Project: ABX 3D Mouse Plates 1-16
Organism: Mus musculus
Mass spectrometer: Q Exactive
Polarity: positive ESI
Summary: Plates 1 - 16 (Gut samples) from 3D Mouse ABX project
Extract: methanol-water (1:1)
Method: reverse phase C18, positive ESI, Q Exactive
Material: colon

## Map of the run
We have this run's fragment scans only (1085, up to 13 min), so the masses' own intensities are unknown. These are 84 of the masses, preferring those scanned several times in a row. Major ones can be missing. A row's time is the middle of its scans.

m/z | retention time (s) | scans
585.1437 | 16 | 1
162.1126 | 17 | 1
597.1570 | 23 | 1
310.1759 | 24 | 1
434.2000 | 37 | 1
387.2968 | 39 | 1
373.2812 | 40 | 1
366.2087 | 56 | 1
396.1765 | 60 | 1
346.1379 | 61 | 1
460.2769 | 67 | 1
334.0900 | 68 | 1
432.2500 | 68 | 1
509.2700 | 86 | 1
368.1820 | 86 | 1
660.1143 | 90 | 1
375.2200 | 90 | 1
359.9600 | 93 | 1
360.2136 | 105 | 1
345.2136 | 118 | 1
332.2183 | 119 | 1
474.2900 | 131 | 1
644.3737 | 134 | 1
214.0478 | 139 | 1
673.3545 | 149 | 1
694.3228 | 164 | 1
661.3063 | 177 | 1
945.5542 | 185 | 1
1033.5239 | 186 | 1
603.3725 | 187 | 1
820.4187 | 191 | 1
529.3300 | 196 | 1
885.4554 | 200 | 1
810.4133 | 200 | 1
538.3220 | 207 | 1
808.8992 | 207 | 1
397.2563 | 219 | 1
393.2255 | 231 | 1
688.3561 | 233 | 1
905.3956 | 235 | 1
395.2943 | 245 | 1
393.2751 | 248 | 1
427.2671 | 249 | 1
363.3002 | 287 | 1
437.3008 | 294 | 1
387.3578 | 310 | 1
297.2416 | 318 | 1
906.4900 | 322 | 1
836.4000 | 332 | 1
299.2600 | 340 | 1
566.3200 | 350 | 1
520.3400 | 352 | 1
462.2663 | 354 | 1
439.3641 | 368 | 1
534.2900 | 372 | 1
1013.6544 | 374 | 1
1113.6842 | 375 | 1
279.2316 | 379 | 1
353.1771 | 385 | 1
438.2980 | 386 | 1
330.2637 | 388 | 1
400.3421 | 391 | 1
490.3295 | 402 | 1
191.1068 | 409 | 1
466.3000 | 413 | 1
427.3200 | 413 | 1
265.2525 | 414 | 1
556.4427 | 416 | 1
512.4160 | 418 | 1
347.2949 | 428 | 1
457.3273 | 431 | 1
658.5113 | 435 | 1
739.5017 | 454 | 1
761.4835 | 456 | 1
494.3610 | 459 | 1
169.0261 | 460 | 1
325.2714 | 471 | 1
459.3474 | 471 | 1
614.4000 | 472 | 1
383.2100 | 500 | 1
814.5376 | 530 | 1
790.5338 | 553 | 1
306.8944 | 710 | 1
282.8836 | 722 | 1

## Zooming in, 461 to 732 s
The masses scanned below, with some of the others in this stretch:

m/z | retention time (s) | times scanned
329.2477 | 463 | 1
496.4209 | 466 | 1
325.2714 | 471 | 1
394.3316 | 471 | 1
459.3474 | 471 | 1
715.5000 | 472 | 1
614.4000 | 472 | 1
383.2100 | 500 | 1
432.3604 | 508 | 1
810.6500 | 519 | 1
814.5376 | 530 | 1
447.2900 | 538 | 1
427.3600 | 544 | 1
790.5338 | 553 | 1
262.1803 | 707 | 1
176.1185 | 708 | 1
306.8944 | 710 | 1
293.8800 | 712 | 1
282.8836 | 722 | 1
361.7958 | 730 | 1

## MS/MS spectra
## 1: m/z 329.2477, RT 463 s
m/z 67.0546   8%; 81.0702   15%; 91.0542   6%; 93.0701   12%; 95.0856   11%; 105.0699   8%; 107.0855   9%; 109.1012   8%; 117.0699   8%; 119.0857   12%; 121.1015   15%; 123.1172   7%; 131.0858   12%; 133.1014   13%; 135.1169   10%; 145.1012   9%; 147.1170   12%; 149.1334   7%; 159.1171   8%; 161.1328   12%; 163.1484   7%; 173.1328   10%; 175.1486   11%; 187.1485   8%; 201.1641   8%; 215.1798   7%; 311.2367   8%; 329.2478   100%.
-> Composition C22H33O2+; not identified further.
Annotated peaks:
- 329.2478 C22H33O2+ (precursor)
- 311.2367 C22H31O+ (H2O lost)
- 215.1798 C16H23+
- 201.1641 C15H21+
- 187.1485 C14H19+
- 175.1486 C13H19+
- 173.1328 C13H17+
- 163.1484 C12H19+
- 161.1328 C12H17+
- 159.1171 C12H15+
- 149.1334 C11H17+
- 147.1170 C11H15+
- 145.1012 C11H13+
- 135.1169 C10H15+
- 133.1014 C10H13+
- 131.0858 C10H11+
- 123.1172 C9H15+
- 121.1015 C9H13+
- 119.0857 C9H11+
- 117.0699 C9H9+
- 109.1012 C8H13+
- 107.0855 C8H11+
- 105.0699 C8H9+
- 95.0856 C7H11+
- 93.0701 C7H9+
- 91.0542 C7H7+
- 81.0702 C6H9+
- 67.0546 C5H7+

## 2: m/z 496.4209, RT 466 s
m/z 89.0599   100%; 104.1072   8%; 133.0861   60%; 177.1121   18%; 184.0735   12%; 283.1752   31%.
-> Likely formula C26H54O7 ([M+NH4]+, ion C26H58NO7+). Class: Organooxygen compounds.
Annotated peaks:
- 283.1752 C12H27O7+

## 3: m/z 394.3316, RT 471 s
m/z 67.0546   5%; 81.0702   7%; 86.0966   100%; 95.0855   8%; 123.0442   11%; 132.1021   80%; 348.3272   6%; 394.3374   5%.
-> Lipid FA 18:2 amide of leucine (C24H43NO3, [M+H]+), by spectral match. Belongs to N-acyl amide.
Annotated peaks:
- 348.3272 C23H42NO+ (CH2O2 lost)
- 132.1021 C6H14NO2+
- 123.0442 C7H7O2+
- 95.0855 C7H11+
- 86.0966 C5H12N+
- 81.0702 C6H9+
- 67.0546 C5H7+

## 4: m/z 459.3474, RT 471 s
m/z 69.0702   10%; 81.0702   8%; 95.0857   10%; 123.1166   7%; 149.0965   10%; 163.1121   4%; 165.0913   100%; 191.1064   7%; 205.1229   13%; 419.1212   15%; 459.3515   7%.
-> Composition C29H47O4+; not identified further. Class: Prenol lipids.
Annotated peaks:
- 459.3515 C29H47O4+ (precursor)
- 205.1229 C13H17O2+
- 191.1064 C12H15O2+
- 165.0913 C10H13O2+
- 163.1121 C11H15O+
- 149.0965 C10H13O+
- 123.1166 C9H15+
- 95.0857 C7H11+
- 81.0702 C6H9+
- 69.0702 C5H9+

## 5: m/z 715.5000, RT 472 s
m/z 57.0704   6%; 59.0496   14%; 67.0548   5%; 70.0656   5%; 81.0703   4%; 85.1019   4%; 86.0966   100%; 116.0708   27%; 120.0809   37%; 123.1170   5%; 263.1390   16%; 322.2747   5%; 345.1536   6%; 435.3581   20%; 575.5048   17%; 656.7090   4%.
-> Likely formula C40H66N4O7 ([M+H]+, ion C40H67N4O7+). Class: Polypeptides.
Annotated peaks:
- 435.3581 C26H47N2O3+
- 322.2747 C20H36NO2+
- 263.1390 C14H19N2O3+
- 123.1170 C9H15+
- 120.0809 C8H10N+
- 116.0708 C5H10NO2+
- 86.0966 C5H12N+
- 85.1019 C6H13+
- 81.0703 C6H9+
- 70.0656 C4H8N+
- 67.0548 C5H7+
- 59.0496 C3H7O+
- 57.0704 C4H9+

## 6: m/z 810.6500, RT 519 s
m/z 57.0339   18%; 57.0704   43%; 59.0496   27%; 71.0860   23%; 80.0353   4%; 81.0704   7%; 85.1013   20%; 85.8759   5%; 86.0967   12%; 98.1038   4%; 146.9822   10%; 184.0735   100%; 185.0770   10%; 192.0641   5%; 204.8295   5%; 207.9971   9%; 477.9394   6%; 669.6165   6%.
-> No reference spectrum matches. No formula scored well. Fragments with one fitting formula: 86.0967 C5H12N+, 85.1013 C6H13+, 81.0704 C6H9+, 71.0860 C5H11+, 59.0496 C3H7O+, 57.0704 C4H9+, 57.0339 C3H5O+.

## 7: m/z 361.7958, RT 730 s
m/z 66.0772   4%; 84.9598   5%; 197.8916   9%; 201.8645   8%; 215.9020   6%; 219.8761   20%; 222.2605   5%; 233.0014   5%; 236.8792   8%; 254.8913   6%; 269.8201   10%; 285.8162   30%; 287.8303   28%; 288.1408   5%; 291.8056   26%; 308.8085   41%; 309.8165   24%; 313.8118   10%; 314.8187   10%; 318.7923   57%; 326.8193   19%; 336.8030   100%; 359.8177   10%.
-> Likely inorganic or metal-containing ion.

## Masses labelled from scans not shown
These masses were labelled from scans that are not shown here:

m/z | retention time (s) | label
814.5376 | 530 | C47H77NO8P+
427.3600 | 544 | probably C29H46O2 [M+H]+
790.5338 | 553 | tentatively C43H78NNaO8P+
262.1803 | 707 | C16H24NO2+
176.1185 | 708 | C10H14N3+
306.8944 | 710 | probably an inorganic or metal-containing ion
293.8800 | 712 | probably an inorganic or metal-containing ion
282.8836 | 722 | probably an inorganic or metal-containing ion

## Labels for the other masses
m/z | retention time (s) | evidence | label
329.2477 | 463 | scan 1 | C22H33O2+
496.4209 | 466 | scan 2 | probably C26H54O7 [M+NH4]+, in a PEG-type series, so probably a contaminant
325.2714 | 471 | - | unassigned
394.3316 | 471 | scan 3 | putatively FA 18:2 amide of leucine, C24H43NO3 [M+H]+
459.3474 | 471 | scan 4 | C29H47O4+
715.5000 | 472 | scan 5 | probably C40H66N4O7 [M+H]+
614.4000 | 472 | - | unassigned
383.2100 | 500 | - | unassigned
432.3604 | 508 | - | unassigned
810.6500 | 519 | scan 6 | unassigned
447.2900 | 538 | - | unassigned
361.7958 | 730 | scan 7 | probably an inorganic or metal-containing ion